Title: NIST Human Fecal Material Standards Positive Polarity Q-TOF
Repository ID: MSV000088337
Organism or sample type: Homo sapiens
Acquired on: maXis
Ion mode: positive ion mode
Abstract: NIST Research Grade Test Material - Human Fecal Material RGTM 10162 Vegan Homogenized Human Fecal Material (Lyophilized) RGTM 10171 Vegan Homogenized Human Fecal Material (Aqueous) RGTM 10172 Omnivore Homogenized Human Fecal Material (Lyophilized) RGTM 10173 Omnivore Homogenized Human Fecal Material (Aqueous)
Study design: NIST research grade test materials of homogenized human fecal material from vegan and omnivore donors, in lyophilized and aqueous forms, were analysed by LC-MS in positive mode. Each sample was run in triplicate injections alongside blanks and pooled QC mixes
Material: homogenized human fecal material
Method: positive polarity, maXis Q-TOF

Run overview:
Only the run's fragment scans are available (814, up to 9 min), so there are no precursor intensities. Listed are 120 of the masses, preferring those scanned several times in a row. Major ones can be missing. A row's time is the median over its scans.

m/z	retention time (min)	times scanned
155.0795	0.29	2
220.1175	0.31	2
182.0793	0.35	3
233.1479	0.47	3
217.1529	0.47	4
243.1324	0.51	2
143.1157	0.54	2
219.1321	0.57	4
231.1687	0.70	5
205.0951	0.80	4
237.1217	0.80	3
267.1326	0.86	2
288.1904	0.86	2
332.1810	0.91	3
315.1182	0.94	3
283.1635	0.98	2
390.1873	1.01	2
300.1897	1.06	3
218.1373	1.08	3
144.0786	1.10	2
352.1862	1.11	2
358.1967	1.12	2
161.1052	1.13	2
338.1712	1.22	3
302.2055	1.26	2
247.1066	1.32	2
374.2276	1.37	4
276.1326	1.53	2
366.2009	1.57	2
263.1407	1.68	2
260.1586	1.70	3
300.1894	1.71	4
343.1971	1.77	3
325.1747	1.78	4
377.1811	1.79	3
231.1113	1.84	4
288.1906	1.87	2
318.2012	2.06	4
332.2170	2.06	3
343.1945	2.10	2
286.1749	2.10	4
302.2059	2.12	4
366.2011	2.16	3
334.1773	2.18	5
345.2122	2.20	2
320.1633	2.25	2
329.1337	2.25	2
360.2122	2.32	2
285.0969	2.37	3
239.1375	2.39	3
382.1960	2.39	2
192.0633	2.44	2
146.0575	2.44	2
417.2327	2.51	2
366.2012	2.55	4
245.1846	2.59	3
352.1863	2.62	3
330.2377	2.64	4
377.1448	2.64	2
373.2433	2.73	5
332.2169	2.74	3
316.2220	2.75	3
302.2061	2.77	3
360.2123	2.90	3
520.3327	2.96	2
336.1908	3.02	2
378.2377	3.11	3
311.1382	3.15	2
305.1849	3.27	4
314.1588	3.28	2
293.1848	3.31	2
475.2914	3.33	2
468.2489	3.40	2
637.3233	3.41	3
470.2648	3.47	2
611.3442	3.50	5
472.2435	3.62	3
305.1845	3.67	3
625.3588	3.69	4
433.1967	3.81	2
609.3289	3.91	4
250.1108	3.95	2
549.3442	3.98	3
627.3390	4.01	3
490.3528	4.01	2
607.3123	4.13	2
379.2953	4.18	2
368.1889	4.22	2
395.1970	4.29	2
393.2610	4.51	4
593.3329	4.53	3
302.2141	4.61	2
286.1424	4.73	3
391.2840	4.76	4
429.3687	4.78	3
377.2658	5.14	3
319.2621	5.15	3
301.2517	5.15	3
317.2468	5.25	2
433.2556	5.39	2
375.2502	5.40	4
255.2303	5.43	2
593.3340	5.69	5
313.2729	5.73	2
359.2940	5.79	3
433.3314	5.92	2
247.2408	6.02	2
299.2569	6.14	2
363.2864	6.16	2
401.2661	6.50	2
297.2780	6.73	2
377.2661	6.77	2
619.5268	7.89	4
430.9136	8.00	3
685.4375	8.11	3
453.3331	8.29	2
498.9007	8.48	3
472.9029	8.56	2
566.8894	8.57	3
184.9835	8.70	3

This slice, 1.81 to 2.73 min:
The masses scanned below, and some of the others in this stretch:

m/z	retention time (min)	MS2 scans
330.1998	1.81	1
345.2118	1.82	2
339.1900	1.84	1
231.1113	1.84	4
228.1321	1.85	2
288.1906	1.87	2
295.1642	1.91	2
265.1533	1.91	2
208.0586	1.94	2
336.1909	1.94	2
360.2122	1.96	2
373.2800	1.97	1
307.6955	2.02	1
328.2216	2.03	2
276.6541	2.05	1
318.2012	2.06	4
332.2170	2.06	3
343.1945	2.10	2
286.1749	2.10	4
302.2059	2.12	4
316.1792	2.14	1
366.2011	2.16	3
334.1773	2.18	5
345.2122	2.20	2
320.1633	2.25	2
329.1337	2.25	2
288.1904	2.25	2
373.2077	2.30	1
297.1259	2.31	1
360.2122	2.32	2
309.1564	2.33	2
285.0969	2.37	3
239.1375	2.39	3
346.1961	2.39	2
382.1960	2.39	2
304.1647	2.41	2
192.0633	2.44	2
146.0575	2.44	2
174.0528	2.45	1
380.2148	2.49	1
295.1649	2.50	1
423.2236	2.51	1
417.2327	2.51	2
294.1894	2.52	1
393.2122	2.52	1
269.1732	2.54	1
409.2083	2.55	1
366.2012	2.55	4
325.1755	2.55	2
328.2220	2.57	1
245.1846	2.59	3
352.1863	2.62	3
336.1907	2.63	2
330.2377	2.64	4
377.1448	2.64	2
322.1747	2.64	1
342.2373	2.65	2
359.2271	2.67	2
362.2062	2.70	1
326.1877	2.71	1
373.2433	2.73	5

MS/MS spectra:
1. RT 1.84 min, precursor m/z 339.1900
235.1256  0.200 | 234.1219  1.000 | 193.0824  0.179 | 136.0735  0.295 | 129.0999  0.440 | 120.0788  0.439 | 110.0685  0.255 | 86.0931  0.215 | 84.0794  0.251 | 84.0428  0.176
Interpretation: Fragments with one fitting formula: 84.0794 C5H10N+. Often a marker: 84.0794 (lysine or pipecolate immonium); isomers are possible. No confident formula. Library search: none.

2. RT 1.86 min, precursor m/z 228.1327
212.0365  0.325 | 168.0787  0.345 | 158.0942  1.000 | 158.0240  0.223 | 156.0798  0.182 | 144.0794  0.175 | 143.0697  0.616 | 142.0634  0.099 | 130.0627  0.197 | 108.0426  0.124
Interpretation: No confident formula. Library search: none.

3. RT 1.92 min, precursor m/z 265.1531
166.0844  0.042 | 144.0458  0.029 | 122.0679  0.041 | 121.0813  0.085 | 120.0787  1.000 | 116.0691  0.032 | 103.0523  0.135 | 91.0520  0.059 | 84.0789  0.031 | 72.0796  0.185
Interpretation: [M+H]+ of C14H20N2O3; probably Phenylalanylvaline, CC(C)C(NC(=O)C(N)Cc1ccccc1)C(=O)O or a near isomer. Estimated probability 0.76.
Peaks:
- 166.0844 C9H12NO2+ loss of C5H9NO
- 103.0523 C8H7+ loss of C6H14N2O3
- 91.0520 C7H7+ loss of C7H14N2O3
- 72.0796 C4H10N+ loss of C10H11NO3

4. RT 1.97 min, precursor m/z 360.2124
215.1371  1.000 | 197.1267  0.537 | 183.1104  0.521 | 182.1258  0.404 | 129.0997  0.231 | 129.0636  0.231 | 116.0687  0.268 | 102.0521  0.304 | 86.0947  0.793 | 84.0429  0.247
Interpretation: Tentatively Glu-Val-Leu, CC(C)CC(NC(=O)C(NC(=O)C(N)CCC(=O)O)C(C)C)C(=O)O or a related isomer (C16H29N3O6, [M+H]+). Estimated probability 0.51.
Peaks:
- 215.1371 C10H19N2O3+ loss of C6H11NO3
- 197.1267 C10H17N2O2+ loss of C6H13NO4
- 183.1104 C9H15N2O2+ loss of C7H15NO4
- 182.1258 C9H16N3O+ loss of C7H14O5
- 129.0997 C6H13N2O+
- 129.0636 C5H9N2O2+
- 116.0687 C5H10NO2+
- 86.0947 C5H12N+
- 84.0429 C4H6NO+
Possible structures for C16H29N3O6 [M+H]+ (probability):
- 0.11 Glu-Val-Leu, CC(C)CC(NC(=O)C(NC(=O)C(N)CCC(=O)O)C(C)C)C(=O)O
- 0.09 Glu-Leu-Val, CC(C)CC(NC(=O)C(N)CCC(=O)O)C(=O)NC(C(=O)O)C(C)C
- 0.04 Glu-Val-Ile, CCC(C)C(NC(=O)C(NC(=O)C(N)CCC(=O)O)C(C)C)C(=O)O
- 0.04 Glu-Ile-Val, CCC(C)C(NC(=O)C(N)CCC(=O)O)C(=O)NC(C(=O)O)C(C)C
- 0.72 other

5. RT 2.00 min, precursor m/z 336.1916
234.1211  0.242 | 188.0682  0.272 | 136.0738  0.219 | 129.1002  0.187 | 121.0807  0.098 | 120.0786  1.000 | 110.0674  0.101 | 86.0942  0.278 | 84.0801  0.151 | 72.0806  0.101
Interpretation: Tentatively Phe-Ala-Val, CC(NC(=O)C(N)Cc1ccccc1)C(=O)NC(C(=O)O)C(C)C or a related isomer (C17H25N3O4, [M+H]+). Estimated probability 0.50.
Peaks:
- 234.1211 C12H16N3O2+ loss of C5H10O2
- 188.0682 C11H10NO2+ loss of C6H16N2O2
- 136.0738 C8H10NO+
- 129.1002 C6H13N2O+
- 86.0942 C5H12N+
- 84.0801 C5H10N+
- 72.0806 C4H10N+
Possible structures for C17H25N3O4 [M+H]+ (probability):
- 0.08 Phe-Ala-Val, CC(NC(=O)C(N)Cc1ccccc1)C(=O)NC(C(=O)O)C(C)C
- 0.03 CC(=O)NC(Cc1ccccc1)C(=O)NC(CCCCN)C(=O)O
- 0.89 other

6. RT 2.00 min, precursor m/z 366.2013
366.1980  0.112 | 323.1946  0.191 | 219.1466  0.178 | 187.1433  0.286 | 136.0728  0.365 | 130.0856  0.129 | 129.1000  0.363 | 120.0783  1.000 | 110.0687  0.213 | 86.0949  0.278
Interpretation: Tentative composition C18H28N3O5+. Estimated probability 0.80.
Peaks:
- 366.1980 C18H28N3O5+ precursor
- 323.1946 C17H27N2O4+ loss of HNCO
- 219.1466 C13H19N2O+ loss of C5H9NO4
- 187.1433 C9H19N2O2+ loss of C9H9NO3
- 136.0728 C8H10NO+
- 130.0856 C6H12NO2+
- 129.1000 C6H13N2O+
- 110.0687 C5H8N3+
- 86.0949 C5H12N+
Possible structures for C18H27N3O5 [M+H]+ (probability):
- 0.19 Leu-Ser-Phe, CC(C)CC(N)C(=O)NC(CO)C(=O)NC(Cc1ccccc1)C(=O)O
- 0.14 Ser-Leu-Phe, CC(C)CC(NC(=O)C(N)CO)C(=O)NC(Cc1ccccc1)C(=O)O
- 0.05 Leu-Phe-Ser, CC(C)CC(N)C(=O)NC(Cc1ccccc1)C(=O)NC(CO)C(=O)O
- 0.05 Phe-Leu-Ser, CC(C)CC(NC(=O)C(N)Cc1ccccc1)C(=O)NC(CO)C(=O)O
- 0.04 Phe-Ser-Ile, CCC(C)C(NC(=O)C(CO)NC(=O)C(N)Cc1ccccc1)C(=O)O
- 0.53 other

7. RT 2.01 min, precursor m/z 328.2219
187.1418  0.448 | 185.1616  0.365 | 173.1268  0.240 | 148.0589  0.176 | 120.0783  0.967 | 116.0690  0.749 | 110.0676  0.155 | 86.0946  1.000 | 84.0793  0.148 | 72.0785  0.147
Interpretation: Ion C16H30N3O4+, likely [M+H]+ of C16H29N3O4; structure open. Estimated probability 0.97.
Peaks:
- 187.1418 C9H19N2O2+ loss of C7H11NO2
- 185.1616 C10H21N2O+ loss of C6H9NO3
- 173.1268 C8H17N2O2+ loss of C8H13NO2
- 148.0589 C5H10NO4+ loss of C11H20N2
- 116.0690 C5H10NO2+
- 86.0946 C5H12N+
- 84.0793 C5H10N+
- 72.0785 C4H10N+

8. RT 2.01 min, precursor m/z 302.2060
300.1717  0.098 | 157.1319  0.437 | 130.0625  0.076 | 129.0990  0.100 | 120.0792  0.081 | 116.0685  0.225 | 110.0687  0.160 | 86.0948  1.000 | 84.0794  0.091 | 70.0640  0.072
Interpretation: Ion C14H28N3O4+, likely [M+H]+ of C14H27N3O4; structure open. Estimated probability 0.96.
Peaks:
- 157.1319 C8H17N2O+ loss of C6H11NO3
- 130.0625 C9H8N+
- 116.0685 C5H10NO2+ loss of C9H18N2O2
- 110.0687 C5H8N3+ loss of C9H20O4
- 86.0948 C5H12N+
- 84.0794 C5H10N+
- 70.0640 C4H8N+
Possible structures for C14H27N3O4 [M+H]+ (probability):
- 0.12 Ala-Leu-Val, CC(C)CC(NC(=O)C(C)N)C(=O)NC(C(=O)O)C(C)C
- 0.11 Ala-Ile-Val, CCC(C)C(NC(=O)C(C)N)C(=O)NC(C(=O)O)C(C)C
- 0.03 Leu-Ala-Val, CC(C)CC(N)C(=O)NC(C)C(=O)NC(C(=O)O)C(C)C
- 0.74 other

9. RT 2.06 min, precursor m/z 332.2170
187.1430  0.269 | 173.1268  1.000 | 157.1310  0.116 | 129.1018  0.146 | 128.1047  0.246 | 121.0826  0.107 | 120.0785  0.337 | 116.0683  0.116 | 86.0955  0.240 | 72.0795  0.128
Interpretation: Ion C15H30N3O5+, likely [M+H]+ of C15H29N3O5; structure open. Estimated probability 0.97.
Peaks:
- 187.1430 C9H19N2O2+ loss of C6H11NO3
- 173.1268 C8H17N2O2+ loss of C7H13NO3
- 157.1310 C8H17N2O+ loss of C7H13NO4
- 129.1018 C6H13N2O+
- 128.1047 C7H14NO+
- 116.0683 C5H10NO2+
- 86.0955 C5H12N+
- 72.0795 C4H10N+
Possible structures for C15H29N3O5 [M+H]+ (probability):
- 0.19 Thr-Val-Ile, CCC(C)C(NC(=O)C(NC(=O)C(N)C(C)O)C(C)C)C(=O)O
- 0.17 Thr-Val-Leu, CC(C)CC(NC(=O)C(NC(=O)C(N)C(C)O)C(C)C)C(=O)O
- 0.64 other

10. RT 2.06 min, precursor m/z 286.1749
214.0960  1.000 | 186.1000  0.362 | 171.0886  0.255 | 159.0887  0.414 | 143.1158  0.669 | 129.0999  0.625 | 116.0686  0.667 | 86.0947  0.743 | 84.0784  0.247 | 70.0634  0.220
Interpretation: Tentative composition C13H24N3O4+. Estimated probability 0.56.
Peaks:
- 186.1000 C11H12N3+
- 171.0886 C11H11N2+
- 159.0887 C10H11N2+
- 143.1158 C7H15N2O+ loss of C6H9NO3
- 129.0999 C6H13N2O+ loss of C7H11NO3
- 116.0686 C5H10NO2+ loss of C8H14N2O2
- 86.0947 C5H12N+
- 84.0784 C5H10N+
- 70.0634 C4H8N+
Possible structures for C13H23N3O4 [M+H]+ (probability):
- 0.22 CC(C)CC(N)C(=O)NCC(=O)N1CCCC1C(=O)O
- 0.06 Gly-Leu-Pro, CC(C)CC(NC(=O)CN)C(=O)N1CCCC1C(=O)O
- 0.05 Ile-Gly-Pro, CCC(C)C(N)C(=O)NCC(=O)N1CCCC1C(=O)O
- 0.04 Gly-Ile-Pro, CCC(C)C(NC(=O)CN)C(=O)N1CCCC1C(=O)O
- 0.04 Val-Ala-Pro, CC(NC(=O)C(N)C(C)C)C(=O)N1CCCC1C(=O)O
- 0.59 other

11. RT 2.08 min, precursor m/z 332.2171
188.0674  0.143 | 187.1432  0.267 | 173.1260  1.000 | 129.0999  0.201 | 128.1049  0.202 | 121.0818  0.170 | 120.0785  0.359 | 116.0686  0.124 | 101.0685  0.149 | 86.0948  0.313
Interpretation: Ion C15H30N3O5+, likely [M+H]+ of C15H29N3O5; structure open. Estimated probability 0.96.
Peaks:
- 187.1432 C9H19N2O2+ loss of C6H11NO3
- 173.1260 C8H17N2O2+ loss of C7H13NO3
- 129.0999 C6H13N2O+
- 128.1049 C7H14NO+
- 116.0686 C5H10NO2+
- 101.0685 C4H9N2O+
- 86.0948 C5H12N+
Possible structures for C15H29N3O5 [M+H]+ (probability):
- 0.19 Thr-Val-Ile, CCC(C)C(NC(=O)C(NC(=O)C(N)C(C)O)C(C)C)C(=O)O
- 0.17 Thr-Val-Leu, CC(C)CC(NC(=O)C(NC(=O)C(N)C(C)O)C(C)C)C(=O)O
- 0.64 other

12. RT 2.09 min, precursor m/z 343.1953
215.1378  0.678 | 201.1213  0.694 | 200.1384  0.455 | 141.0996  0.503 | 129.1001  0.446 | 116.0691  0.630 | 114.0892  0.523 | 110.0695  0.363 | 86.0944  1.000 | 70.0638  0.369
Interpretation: Ion C15H27N4O5+, likely [M+H]+ of C15H26N4O5; structure open. A better scan would help confirm this. Estimated probability 0.83.
Peaks:
- 215.1378 C10H19N2O3+ loss of C5H8N2O2
- 201.1213 C9H17N2O3+ loss of C6H10N2O2
- 200.1384 C9H18N3O2+ loss of C6H9NO3
- 141.0996 C7H13N2O+
- 129.1001 C6H13N2O+
- 116.0691 C5H10NO2+
- 114.0892 C6H12NO+
- 110.0695 C5H8N3+
- 86.0944 C5H12N+
- 70.0638 C4H8N+
Possible structures for C15H26N4O5 [M+H]+ (probability):
- 0.11 Asn-Ile-Pro, CCC(C)C(NC(=O)C(N)CC(N)=O)C(=O)N1CCCC1C(=O)O
- 0.03 Asn-Leu-Pro, CC(C)CC(NC(=O)C(N)CC(N)=O)C(=O)N1CCCC1C(=O)O
- 0.86 other

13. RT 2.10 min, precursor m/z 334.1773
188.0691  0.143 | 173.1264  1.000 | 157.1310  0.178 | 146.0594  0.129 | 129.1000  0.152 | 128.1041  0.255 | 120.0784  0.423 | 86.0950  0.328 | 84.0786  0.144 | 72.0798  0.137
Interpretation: Tentative composition C17H24N3O4+. This spectrum alone may not be enough to confirm it. Estimated probability 0.62.
Peaks:
- 188.0691 C11H10NO2+ loss of C6H14N2O2
- 173.1264 C8H17N2O2+ loss of C9H7NO2
- 157.1310 C8H17N2O+ loss of C9H7NO3
- 146.0594 C9H8NO+ loss of C8H16N2O3
- 129.1000 C6H13N2O+
- 86.0950 C5H12N+
- 84.0786 C5H10N+
- 72.0798 C4H10N+
Possible structures for C17H23N3O4 [M+H]+ (probability):
- 0.13 Ala-Phe-Pro, CC(N)C(=O)NC(Cc1ccccc1)C(=O)N1CCCC1C(=O)O
- 0.07 Phe-Ala-Pro, CC(NC(=O)C(N)Cc1ccccc1)C(=O)N1CCCC1C(=O)O
- 0.80 other

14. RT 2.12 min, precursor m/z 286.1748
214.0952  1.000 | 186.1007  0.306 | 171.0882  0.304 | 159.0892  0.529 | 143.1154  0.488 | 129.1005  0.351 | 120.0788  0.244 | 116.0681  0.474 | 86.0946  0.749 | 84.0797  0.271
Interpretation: Ion C13H24N3O4+, likely [M+H]+ of C13H23N3O4; structure open. Estimated probability 0.99.
Peaks:
- 186.1007 C11H12N3+
- 159.0892 C10H11N2+
- 143.1154 C7H15N2O+ loss of C6H9NO3
- 129.1005 C6H13N2O+ loss of C7H11NO3
- 116.0681 C5H10NO2+ loss of C8H14N2O2
- 86.0946 C5H12N+
- 84.0797 C5H10N+

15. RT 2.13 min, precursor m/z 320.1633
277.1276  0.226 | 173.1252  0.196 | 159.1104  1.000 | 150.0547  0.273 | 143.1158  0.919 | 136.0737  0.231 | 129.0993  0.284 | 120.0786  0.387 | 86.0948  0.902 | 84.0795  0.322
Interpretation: Ion C13H26N3O4S+, likely [M+H]+ of C13H25N3O4S; structure open. Estimated probability 0.91.
Peaks:
- 173.1252 C8H17N2O2+ loss of C5H9NO2S
- 159.1104 C7H15N2O2+ loss of C6H11NO2S
- 150.0547 C8H8NO2+
- 143.1158 C7H15N2O+ loss of C6H11NO3S
- 136.0737 C8H10NO+
- 86.0948 C5H12N+
- 84.0795 C5H10N+

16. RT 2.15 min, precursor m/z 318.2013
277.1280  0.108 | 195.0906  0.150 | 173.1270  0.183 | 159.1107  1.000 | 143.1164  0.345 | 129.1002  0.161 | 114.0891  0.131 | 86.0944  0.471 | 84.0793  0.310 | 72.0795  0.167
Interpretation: Ion C14H28N3O5+, likely [M+H]+ of C14H27N3O5; structure open. A better scan would help confirm this. Estimated probability 0.87.
Peaks:
- 173.1270 C8H17N2O2+ loss of C6H11NO3
- 159.1107 C7H15N2O2+ loss of C7H13NO3
- 143.1164 C7H15N2O+ loss of C7H13NO4
- 129.1002 C6H13N2O+ loss of C8H15NO4
- 114.0891 C6H12NO+
- 86.0944 C5H12N+
- 84.0793 C5H10N+
- 72.0795 C4H10N+
Possible structures for C14H27N3O5 [M+H]+ (probability):
- 0.06 Ser-Val-Ile, CCC(C)C(NC(=O)C(NC(=O)C(N)CO)C(C)C)C(=O)O
- 0.06 Ser-Ile-Val, CCC(C)C(NC(=O)C(N)CO)C(=O)NC(C(=O)O)C(C)C
- 0.05 Leu-Ser-Val, CC(C)CC(N)C(=O)NC(CO)C(=O)NC(C(=O)O)C(C)C
- 0.04 Ser-Leu-Val, CC(C)CC(NC(=O)C(N)CO)C(=O)NC(C(=O)O)C(C)C
- 0.04 Ser-Val-Leu, CC(C)CC(NC(=O)C(NC(=O)C(N)CO)C(C)C)C(=O)O
- 0.75 other

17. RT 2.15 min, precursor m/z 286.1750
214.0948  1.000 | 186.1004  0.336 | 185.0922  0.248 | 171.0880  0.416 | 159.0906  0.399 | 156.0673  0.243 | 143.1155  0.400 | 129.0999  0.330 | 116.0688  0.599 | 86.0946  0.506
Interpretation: Ion C13H24N3O4+, likely [M+H]+ of C13H23N3O4; structure open. Estimated probability 0.98.
Peaks:
- 186.1004 C11H12N3+
- 159.0906 C10H11N2+
- 143.1155 C7H15N2O+ loss of C6H9NO3
- 129.0999 C6H13N2O+ loss of C7H11NO3
- 116.0688 C5H10NO2+ loss of C8H14N2O2
- 86.0946 C5H12N+

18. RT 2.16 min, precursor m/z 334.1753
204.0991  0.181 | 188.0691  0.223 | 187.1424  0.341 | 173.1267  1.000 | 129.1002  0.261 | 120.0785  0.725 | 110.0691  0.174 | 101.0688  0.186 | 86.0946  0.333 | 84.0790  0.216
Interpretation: Tentative composition C14H28N3O4S+. A better scan would help confirm this. Estimated probability 0.67.
Peaks:
- 204.0991 C12H14NO2+
- 187.1424 C9H19N2O2+ loss of C5H9NO2S
- 173.1267 C8H17N2O2+ loss of C6H11NO2S
- 129.1002 C6H13N2O+
- 110.0691 C5H8N3+
- 101.0688 C4H9N2O+
- 86.0946 C5H12N+
- 84.0790 C5H10N+

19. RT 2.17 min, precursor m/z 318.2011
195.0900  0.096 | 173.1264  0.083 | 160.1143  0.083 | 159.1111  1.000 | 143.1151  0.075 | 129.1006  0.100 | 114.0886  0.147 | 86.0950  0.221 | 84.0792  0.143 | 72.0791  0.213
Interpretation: Ion C14H28N3O5+, likely [M+H]+ of C14H27N3O5; structure open. Estimated probability 0.92. Class: Carboxylic acids and derivatives.
Peaks:
- 173.1264 C8H17N2O2+ loss of C6H11NO3
- 159.1111 C7H15N2O2+ loss of C7H13NO3
- 143.1151 C7H15N2O+ loss of C7H13NO4
- 129.1006 C6H13N2O+ loss of C8H15NO4
- 86.0950 C5H12N+
- 84.0792 C5H10N+
- 72.0791 C4H10N+
Possible structures for C14H27N3O5 [M+H]+ (probability):
- 0.20 Ser-Val-Ile, CCC(C)C(NC(=O)C(NC(=O)C(N)CO)C(C)C)C(=O)O
- 0.15 Ser-Val-Leu, CC(C)CC(NC(=O)C(NC(=O)C(N)CO)C(C)C)C(=O)O
- 0.07 Ser-Leu-Val, CC(C)CC(NC(=O)C(N)CO)C(=O)NC(C(=O)O)C(C)C
- 0.58 other

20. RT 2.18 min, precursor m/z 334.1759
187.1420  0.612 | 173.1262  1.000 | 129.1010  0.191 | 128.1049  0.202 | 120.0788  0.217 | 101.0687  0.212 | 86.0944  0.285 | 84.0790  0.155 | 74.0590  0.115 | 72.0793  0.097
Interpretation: Ion C14H28N3O4S+, likely [M+H]+ of C14H27N3O4S; structure open. A better scan would help confirm this. Estimated probability 0.77.
Peaks:
- 187.1420 C9H19N2O2+ loss of C5H9NO2S
- 173.1262 C8H17N2O2+ loss of C6H11NO2S
- 129.1010 C6H13N2O+
- 128.1049 C7H14NO+
- 101.0687 C4H9N2O+
- 86.0944 C5H12N+
- 84.0790 C5H10N+
- 74.0590 C3H8NO+
- 72.0793 C4H10N+

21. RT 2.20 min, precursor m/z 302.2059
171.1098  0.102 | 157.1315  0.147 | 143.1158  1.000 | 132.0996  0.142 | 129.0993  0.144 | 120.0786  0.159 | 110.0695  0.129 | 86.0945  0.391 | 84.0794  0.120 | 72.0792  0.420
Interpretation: Ion C14H28N3O4+, likely [M+H]+ of C14H27N3O4; structure open. Estimated probability 0.94.
Peaks:
- 171.1098 C8H15N2O2+ loss of C6H13NO2
- 157.1315 C8H17N2O+ loss of C6H11NO3
- 143.1158 C7H15N2O+ loss of C7H13NO3
- 132.0996 C6H14NO2+ loss of C8H14N2O2
- 110.0695 C5H8N3+ loss of C9H20O4
- 86.0945 C5H12N+
- 84.0794 C5H10N+
- 72.0792 C4H10N+
Possible structures for C14H27N3O4 [M+H]+ (probability):
- 0.17 Ala-Val-Ile, CCC(C)C(NC(=O)C(NC(=O)C(C)N)C(C)C)C(=O)O
- 0.12 Ala-Val-Leu, CC(C)CC(NC(=O)C(NC(=O)C(C)N)C(C)C)C(=O)O
- 0.71 other

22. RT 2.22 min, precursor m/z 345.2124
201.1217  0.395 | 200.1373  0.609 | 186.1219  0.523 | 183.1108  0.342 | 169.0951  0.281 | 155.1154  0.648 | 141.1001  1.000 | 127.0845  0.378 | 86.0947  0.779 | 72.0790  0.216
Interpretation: Ion C15H29N4O5+, likely [M+H]+ of C15H28N4O5; structure open. Estimated probability 0.98.
Peaks:
- 201.1217 C9H17N2O3+ loss of C6H12N2O2
- 200.1373 C9H18N3O2+ loss of C6H11NO3
- 186.1219 C8H16N3O2+ loss of C7H13NO3
- 183.1108 C9H15N2O2+ loss of C6H14N2O3
- 169.0951 C8H13N2O2+ loss of C7H16N2O3
- 155.1154 C8H15N2O+ loss of C7H14N2O4
- 141.1001 C7H13N2O+
- 127.0845 C6H11N2O+
- 86.0947 C5H12N+
- 72.0790 C4H10N+
Possible structures for C15H28N4O5 [M+H]+ (probability):
- 0.19 Asn-Val-Leu, CC(C)CC(NC(=O)C(NC(=O)C(N)CC(N)=O)C(C)C)C(=O)O
- 0.05 Asn-Val-Ile, CCC(C)C(NC(=O)C(NC(=O)C(N)CC(N)=O)C(C)C)C(=O)O
- 0.76 other

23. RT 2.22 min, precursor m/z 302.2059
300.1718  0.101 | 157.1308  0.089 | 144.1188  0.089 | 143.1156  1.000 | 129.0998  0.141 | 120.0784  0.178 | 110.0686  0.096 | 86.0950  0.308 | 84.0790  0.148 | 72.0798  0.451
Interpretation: Ion C14H28N3O4+, likely [M+H]+ of C14H27N3O4; structure open. Estimated probability 0.94.
Peaks:
- 157.1308 C8H17N2O+ loss of C6H11NO3
- 143.1156 C7H15N2O+ loss of C7H13NO3
- 129.0998 C6H13N2O+ loss of C8H15NO3
- 86.0950 C5H12N+
- 84.0790 C5H10N+
- 72.0798 C4H10N+
Possible structures for C14H27N3O4 [M+H]+ (probability):
- 0.17 Ala-Val-Ile, CCC(C)C(NC(=O)C(NC(=O)C(C)N)C(C)C)C(=O)O
- 0.12 Ala-Val-Leu, CC(C)CC(NC(=O)C(NC(=O)C(C)N)C(C)C)C(=O)O
- 0.71 other

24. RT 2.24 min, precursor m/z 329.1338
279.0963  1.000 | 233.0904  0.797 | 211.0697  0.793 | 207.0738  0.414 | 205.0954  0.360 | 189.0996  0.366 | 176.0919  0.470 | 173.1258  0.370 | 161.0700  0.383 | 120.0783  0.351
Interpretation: Ion C14H21N2O7+, likely [M+H]+ of C14H20N2O7; structure open. Estimated probability 0.90.
Peaks:
- 279.0963 C13H15N2O5+
- 233.0904 C12H13N2O3+
- 211.0697 C9H11N2O4+ loss of C5H10O3
- 207.0738 C10H11N2O3+ loss of C4H10O4
- 205.0954 C11H13N2O2+ loss of C3H8O5
- 189.0996 C11H13N2O+ loss of C3H8O6
- 176.0919 C7H14NO4+ loss of C7H7NO3
- 173.1258 C8H17N2O2+ loss of C6H4O5
- 161.0700 C9H9N2O+ loss of C5H12O6
Possible structures for C14H20N2O7 [M+H]+ (probability):
- 0.21 CC=C(NC1=C(OC)C(=NCC(=O)O)CC(O)(CO)C1)C(=O)O
- 0.07 COC1=C(NC(C(=O)O)C(C)O)C=C(CO)CC1=NCC(=O)O (in silico)
- 0.72 other

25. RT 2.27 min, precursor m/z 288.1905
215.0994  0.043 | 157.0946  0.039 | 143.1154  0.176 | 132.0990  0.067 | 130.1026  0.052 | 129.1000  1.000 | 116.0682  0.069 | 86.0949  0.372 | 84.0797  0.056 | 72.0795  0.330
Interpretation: Ion C13H26N3O4+, likely [M+H]+ of C13H25N3O4; structure open. Estimated probability 0.97.
Peaks:
- 215.0994 C9H15N2O4+ loss of C4H11N
- 143.1154 C7H15N2O+ loss of C6H11NO3
- 129.1000 C6H13N2O+ loss of C7H13NO3
- 116.0682 C5H10NO2+ loss of C8H16N2O2
- 86.0949 C5H12N+
- 84.0797 C5H10N+
- 72.0795 C4H10N+
Possible structures for C13H25N3O4 [M+H]+ (probability):
- 0.07 Gly-Ile-Val, CCC(C)C(NC(=O)CN)C(=O)NC(C(=O)O)C(C)C
- 0.06 Gly-Val-Ile, CCC(C)C(NC(=O)C(NC(=O)CN)C(C)C)C(=O)O
- 0.87 other

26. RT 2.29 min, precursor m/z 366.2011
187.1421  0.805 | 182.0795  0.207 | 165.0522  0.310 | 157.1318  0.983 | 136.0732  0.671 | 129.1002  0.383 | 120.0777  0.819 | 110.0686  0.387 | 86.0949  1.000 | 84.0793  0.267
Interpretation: Tentatively Ala-Leu-Tyr, CC(C)CC(NC(=O)C(C)N)C(=O)NC(Cc1ccc(O)cc1)C(=O)O or a related isomer (C18H27N3O5, [M+H]+). Estimated probability 0.50.
Peaks:
- 187.1421 C9H19N2O2+ loss of C9H9NO3
- 182.0795 C9H12NO3+ loss of C9H16N2O2
- 165.0522 C9H9O3+
- 157.1318 C8H17N2O+
- 136.0732 C8H10NO+
- 129.1002 C6H13N2O+
- 86.0949 C5H12N+
- 84.0793 C5H10N+
Possible structures for C18H27N3O5 [M+H]+ (probability):
- 0.06 Ala-Leu-Tyr, CC(C)CC(NC(=O)C(C)N)C(=O)NC(Cc1ccc(O)cc1)C(=O)O
- 0.06 Leu-Ala-Tyr, CC(C)CC(N)C(=O)NC(C)C(=O)NC(Cc1ccc(O)cc1)C(=O)O
- 0.05 Ile-Ala-Tyr, CCC(C)C(N)C(=O)NC(C)C(=O)NC(Cc1ccc(O)cc1)C(=O)O
- 0.04 Ala-Ile-Tyr, CCC(C)C(NC(=O)C(C)N)C(=O)NC(Cc1ccc(O)cc1)C(=O)O
- 0.79 other

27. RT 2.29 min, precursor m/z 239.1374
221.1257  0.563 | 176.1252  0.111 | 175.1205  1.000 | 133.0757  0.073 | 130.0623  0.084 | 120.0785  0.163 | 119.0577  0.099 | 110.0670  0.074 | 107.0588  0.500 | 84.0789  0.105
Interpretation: Ion C12H19N2O3+, likely [M+H]+ of C12H18N2O3; structure open. Estimated probability 0.89. Class: Carboxylic acids and derivatives. A better scan would help confirm this.
Peaks:
- 221.1257 C12H17N2O2+ loss of H2O
- 175.1205 C11H15N2+ loss of CH2O2 + H2O
- 133.0757 C8H9N2+ loss of C4H10O3
- 119.0577 C7H7N2+ loss of C5H12O3
- 107.0588 C6H7N2+ loss of C6H12O3
- 84.0789 C5H10N+ loss of C7H9NO3

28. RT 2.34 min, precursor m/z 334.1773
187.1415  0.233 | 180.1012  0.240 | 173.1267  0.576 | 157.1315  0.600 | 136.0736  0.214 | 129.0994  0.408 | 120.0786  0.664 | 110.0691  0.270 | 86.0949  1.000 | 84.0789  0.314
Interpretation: Ion C14H28N3O4S+, likely [M+H]+ of C14H27N3O4S; structure open. Estimated probability 0.95.
Peaks:
- 187.1415 C9H19N2O2+ loss of C5H9NO2S
- 180.1012 C10H14NO2+
- 173.1267 C8H17N2O2+ loss of C6H11NO2S
- 157.1315 C8H17N2O+ loss of C6H11NO3S
- 136.0736 C8H10NO+
- 110.0691 C5H8N3+
- 86.0949 C5H12N+
- 84.0789 C5H10N+

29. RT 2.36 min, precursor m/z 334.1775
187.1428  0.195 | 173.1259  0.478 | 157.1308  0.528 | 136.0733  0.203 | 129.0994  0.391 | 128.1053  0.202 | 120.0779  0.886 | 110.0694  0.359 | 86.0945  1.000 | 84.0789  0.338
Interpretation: Ion C14H28N3O4S+, likely [M+H]+ of C14H27N3O4S; structure open. Estimated probability 0.95.
Peaks:
- 187.1428 C9H19N2O2+ loss of C5H9NO2S
- 173.1259 C8H17N2O2+ loss of C6H11NO2S
- 157.1308 C8H17N2O+ loss of C6H11NO3S
- 136.0733 C8H10NO+
- 129.0994 C6H13N2O+
- 128.1053 C7H14NO+
- 110.0694 C5H8N3+
- 86.0945 C5H12N+
- 84.0789 C5H10N+

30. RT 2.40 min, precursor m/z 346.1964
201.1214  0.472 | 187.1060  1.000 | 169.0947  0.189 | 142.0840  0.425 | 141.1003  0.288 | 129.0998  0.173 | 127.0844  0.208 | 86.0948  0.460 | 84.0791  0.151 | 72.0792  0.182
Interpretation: Ion C15H28N3O6+, likely [M+H]+ of C15H27N3O6; structure open. Estimated probability 0.98. Class: Polypeptides.
Peaks:
- 201.1214 C9H17N2O3+ loss of C6H11NO3
- 187.1060 C8H15N2O3+ loss of C7H13NO3
- 169.0947 C8H13N2O2+ loss of C7H15NO4
- 142.0840 C7H12NO2+
- 141.1003 C7H13N2O+
- 129.0998 C6H13N2O+
- 127.0844 C6H11N2O+
- 86.0948 C5H12N+
- 84.0791 C5H10N+
- 72.0792 C4H10N+

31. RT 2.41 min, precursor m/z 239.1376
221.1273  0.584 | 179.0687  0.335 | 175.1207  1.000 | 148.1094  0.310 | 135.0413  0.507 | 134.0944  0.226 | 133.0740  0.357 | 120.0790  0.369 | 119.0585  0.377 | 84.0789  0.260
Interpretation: Ion C12H19N2O3+, likely [M+H]+ of C12H18N2O3; structure open. Estimated probability 0.91.
Peaks:
- 221.1273 C12H17N2O2+ loss of H2O
- 179.0687 C10H11O3+ loss of C2H8N2
- 175.1207 C11H15N2+ loss of CH2O2 + H2O
- 148.1094 C10H14N+ loss of C2H5NO3
- 135.0413 C8H7O2+ loss of C4H12N2O
- 134.0944 C9H12N+ loss of C3H7NO3
- 133.0740 C8H9N2+ loss of C4H10O3
- 119.0585 C7H7N2+ loss of C5H12O3
- 84.0789 C5H10N+ loss of C7H9NO3

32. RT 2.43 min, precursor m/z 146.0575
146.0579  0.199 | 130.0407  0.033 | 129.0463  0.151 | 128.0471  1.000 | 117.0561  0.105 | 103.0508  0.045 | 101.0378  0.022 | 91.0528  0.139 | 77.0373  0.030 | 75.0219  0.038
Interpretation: The ion is C9H8NO+. Estimated probability 0.92.
Peaks:
- 146.0579 C9H8NO+ precursor
- 128.0471 C9H6N+ loss of H2O
- 91.0528 C7H7+ loss of C2HNO

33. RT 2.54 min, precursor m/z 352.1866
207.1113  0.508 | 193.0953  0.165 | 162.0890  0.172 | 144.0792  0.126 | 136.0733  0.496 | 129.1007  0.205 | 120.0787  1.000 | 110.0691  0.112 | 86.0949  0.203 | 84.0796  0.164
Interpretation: Ion C17H26N3O5+, likely [M+H]+ of C17H25N3O5; structure open. Estimated probability 0.98.
Peaks:
- 207.1113 C11H15N2O2+ loss of C6H11NO3
- 193.0953 C10H13N2O2+ loss of C7H13NO3
- 162.0890 C10H12NO+ loss of C7H14N2O4
- 144.0792 C10H10N+
- 136.0733 C8H10NO+
- 129.1007 C6H13N2O+
- 110.0691 C5H8N3+
- 86.0949 C5H12N+
- 84.0796 C5H10N+

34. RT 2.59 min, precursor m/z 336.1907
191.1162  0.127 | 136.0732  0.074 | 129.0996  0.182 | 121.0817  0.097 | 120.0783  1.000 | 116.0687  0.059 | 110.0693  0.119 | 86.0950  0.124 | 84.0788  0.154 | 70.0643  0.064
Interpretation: Ion C17H26N3O4+, likely [M+H]+ of C17H25N3O4; structure open. Estimated probability 0.99.
Peaks:
- 191.1162 C11H15N2O+ loss of C6H11NO3
- 136.0732 C8H10NO+
- 129.0996 C6H13N2O+
- 116.0687 C5H10NO2+
- 110.0693 C5H8N3+
- 86.0950 C5H12N+
- 84.0788 C5H10N+
- 70.0643 C4H8N+

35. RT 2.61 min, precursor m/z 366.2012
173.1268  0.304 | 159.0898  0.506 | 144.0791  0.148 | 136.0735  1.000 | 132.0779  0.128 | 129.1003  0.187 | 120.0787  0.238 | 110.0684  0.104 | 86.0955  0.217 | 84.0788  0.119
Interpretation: Ion C18H28N3O5+, likely [M+H]+ of C18H27N3O5; structure open. Estimated probability 0.96.
Peaks:
- 173.1268 C8H17N2O2+ loss of C10H11NO3
- 159.0898 C10H11N2+
- 144.0791 C10H10N+
- 136.0735 C8H10NO+
- 129.1003 C6H13N2O+
- 86.0955 C5H12N+
- 84.0788 C5H10N+

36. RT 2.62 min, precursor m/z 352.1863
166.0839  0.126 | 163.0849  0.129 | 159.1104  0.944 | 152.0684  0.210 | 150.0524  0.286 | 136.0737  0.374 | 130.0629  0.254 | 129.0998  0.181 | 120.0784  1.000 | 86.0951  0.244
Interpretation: Ion C17H26N3O5+, likely [M+H]+ of C17H25N3O5; structure open. Estimated probability 0.91.
Peaks:
- 166.0839 C9H12NO2+ loss of C8H14N2O3
- 163.0849 C9H11N2O+ loss of C8H15NO4
- 159.1104 C7H15N2O2+ loss of C10H11NO3
- 152.0684 C8H10NO2+
- 150.0524 C8H8NO2+
- 136.0737 C8H10NO+
- 130.0629 C9H8N+
- 129.0998 C6H13N2O+
- 86.0951 C5H12N+

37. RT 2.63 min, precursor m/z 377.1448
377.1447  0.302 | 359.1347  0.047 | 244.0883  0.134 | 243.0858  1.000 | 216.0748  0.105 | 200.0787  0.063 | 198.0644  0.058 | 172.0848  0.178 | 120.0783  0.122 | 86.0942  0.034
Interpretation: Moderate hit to Riboflavin, C(O)(Cn1c2nc(=O)[nH]c(=O)c-2nc2cc(C)c(C)cc21)C(O)C(O)CO; C17H20N4O6 as [M+H]+. The formula is firmer than the structure.
Peaks:
- 377.1447 C17H21N4O6+ precursor
- 359.1347 C17H19N4O5+ loss of H2O
- 200.0787 C11H10N3O+ loss of C6H11NO5
- 198.0644 C11H8N3O+ loss of C6H13NO5
- 172.0848 C10H10N3+

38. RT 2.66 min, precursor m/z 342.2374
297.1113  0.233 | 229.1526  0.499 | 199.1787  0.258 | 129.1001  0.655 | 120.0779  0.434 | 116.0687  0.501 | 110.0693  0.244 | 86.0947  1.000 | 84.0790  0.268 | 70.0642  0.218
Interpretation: Ion C17H32N3O4+, likely [M+H]+ of C17H31N3O4; structure open. Estimated probability 0.98.
Peaks:
- 229.1526 C11H21N2O3+ loss of C6H11NO
- 199.1787 C11H23N2O+ loss of C6H9NO3
- 129.1001 C6H13N2O+
- 116.0687 C5H10NO2+
- 110.0693 C5H8N3+
- 86.0947 C5H12N+
- 84.0790 C5H10N+
- 70.0642 C4H8N+

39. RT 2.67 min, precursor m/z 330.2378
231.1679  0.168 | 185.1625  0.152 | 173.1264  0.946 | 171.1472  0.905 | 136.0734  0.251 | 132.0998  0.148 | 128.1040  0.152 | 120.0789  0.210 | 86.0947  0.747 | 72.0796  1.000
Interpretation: Ion C16H32N3O4+, likely [M+H]+ of C16H31N3O4; structure open. Estimated probability 0.99.
Peaks:
- 231.1679 C11H23N2O3+ loss of C5H9NO
- 185.1625 C10H21N2O+ loss of C6H11NO3
- 173.1264 C8H17N2O2+ loss of C8H15NO2
- 171.1472 C9H19N2O+ loss of C7H13NO3
- 136.0734 C8H10NO+
- 132.0998 C6H14NO2+ loss of C10H18N2O2
- 86.0947 C5H12N+
- 72.0796 C4H10N+

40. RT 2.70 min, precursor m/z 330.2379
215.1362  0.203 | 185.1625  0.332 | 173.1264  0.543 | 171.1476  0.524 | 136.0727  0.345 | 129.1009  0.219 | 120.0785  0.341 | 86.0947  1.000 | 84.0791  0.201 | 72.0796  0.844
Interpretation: Ion C16H32N3O4+, likely [M+H]+ of C16H31N3O4; structure open. Estimated probability 0.97.
Peaks:
- 215.1362 C10H19N2O3+ loss of C6H13NO
- 185.1625 C10H21N2O+ loss of C6H11NO3
- 173.1264 C8H17N2O2+ loss of C8H15NO2
- 171.1476 C9H19N2O+ loss of C7H13NO3
- 129.1009 C6H13N2O+
- 86.0947 C5H12N+
- 84.0791 C5H10N+
- 72.0796 C4H10N+

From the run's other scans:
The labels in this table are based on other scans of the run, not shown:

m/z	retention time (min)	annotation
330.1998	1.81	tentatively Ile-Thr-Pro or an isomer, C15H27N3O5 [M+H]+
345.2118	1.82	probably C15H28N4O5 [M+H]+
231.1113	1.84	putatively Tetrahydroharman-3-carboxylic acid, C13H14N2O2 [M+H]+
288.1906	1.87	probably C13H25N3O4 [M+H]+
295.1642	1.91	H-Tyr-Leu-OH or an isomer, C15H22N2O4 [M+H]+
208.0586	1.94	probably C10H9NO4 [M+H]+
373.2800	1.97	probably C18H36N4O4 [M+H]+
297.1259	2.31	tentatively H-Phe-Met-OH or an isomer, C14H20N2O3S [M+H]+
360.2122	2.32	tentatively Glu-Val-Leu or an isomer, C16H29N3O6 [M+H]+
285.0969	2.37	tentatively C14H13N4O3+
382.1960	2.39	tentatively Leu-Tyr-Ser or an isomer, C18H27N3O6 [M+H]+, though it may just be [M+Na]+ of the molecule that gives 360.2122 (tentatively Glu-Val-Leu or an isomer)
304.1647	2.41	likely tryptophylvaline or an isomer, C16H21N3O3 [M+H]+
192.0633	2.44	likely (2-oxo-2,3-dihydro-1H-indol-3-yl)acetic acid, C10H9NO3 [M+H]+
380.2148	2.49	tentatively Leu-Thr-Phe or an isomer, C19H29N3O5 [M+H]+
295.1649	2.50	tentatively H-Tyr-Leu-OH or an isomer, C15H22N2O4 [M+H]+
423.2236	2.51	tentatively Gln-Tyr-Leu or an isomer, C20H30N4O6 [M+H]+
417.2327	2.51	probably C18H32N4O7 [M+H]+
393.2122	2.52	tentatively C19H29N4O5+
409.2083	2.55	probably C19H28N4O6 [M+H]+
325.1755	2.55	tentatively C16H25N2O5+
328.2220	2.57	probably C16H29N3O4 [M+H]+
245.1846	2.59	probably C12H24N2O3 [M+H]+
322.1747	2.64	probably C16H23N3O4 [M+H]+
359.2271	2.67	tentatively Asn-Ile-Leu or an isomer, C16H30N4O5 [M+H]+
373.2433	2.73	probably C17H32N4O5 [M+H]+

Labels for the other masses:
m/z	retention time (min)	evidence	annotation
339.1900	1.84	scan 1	unlabelled
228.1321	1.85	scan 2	unlabelled
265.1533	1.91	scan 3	likely Phenylalanylvaline or an isomer, C14H20N2O3 [M+H]+
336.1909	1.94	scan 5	tentatively Phe-Ala-Val or an isomer, C17H25N3O4 [M+H]+
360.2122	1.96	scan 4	tentatively Glu-Val-Leu or an isomer, C16H29N3O6 [M+H]+
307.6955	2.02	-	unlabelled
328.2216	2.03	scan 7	probably C16H29N3O4 [M+H]+
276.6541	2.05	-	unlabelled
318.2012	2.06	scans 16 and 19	probably C14H27N3O5 [M+H]+
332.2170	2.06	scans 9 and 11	probably C15H29N3O5 [M+H]+
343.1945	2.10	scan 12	probably C15H26N4O5 [M+H]+
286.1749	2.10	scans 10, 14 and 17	probably C13H23N3O4 [M+H]+
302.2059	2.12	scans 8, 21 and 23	probably C14H27N3O4 [M+H]+
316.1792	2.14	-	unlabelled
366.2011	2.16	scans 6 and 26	tentatively Ala-Leu-Tyr or an isomer, C18H27N3O5 [M+H]+
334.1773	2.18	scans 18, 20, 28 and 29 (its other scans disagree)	probably C14H27N3O4S [M+H]+
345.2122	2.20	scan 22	probably C15H28N4O5 [M+H]+
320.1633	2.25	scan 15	probably C13H25N3O4S [M+H]+
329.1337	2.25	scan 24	probably C14H20N2O7 [M+H]+
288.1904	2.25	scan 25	probably C13H25N3O4 [M+H]+
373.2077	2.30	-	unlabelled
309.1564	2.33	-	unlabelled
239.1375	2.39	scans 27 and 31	probably C12H18N2O3 [M+H]+
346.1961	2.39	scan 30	probably C15H27N3O6 [M+H]+
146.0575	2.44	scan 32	C9H8NO+
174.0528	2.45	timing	probably [M+H-H2O]+ of the molecule that gives 192.0633 (likely (2-oxo-2,3-dihydro-1H-indol-3-yl)acetic acid)
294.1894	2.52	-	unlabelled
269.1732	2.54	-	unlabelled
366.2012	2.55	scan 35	probably C18H27N3O5 [M+H]+
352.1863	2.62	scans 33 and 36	probably C17H25N3O5 [M+H]+
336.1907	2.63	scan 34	probably C17H25N3O4 [M+H]+
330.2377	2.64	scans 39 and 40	probably C16H31N3O4 [M+H]+
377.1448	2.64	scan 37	tentatively Riboflavin or an isomer, C17H20N4O6 [M+H]+
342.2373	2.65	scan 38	probably C17H31N3O4 [M+H]+
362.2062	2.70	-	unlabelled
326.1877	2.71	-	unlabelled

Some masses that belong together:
- At 2.44 min, 2 masses probably come from one molecule, likely (2-oxo-2,3-dihydro-1H-indol-3-yl)acetic acid (C10H9NO3): 192.0633 [M+H]+ and 174.0528 [M+H-H2O]+.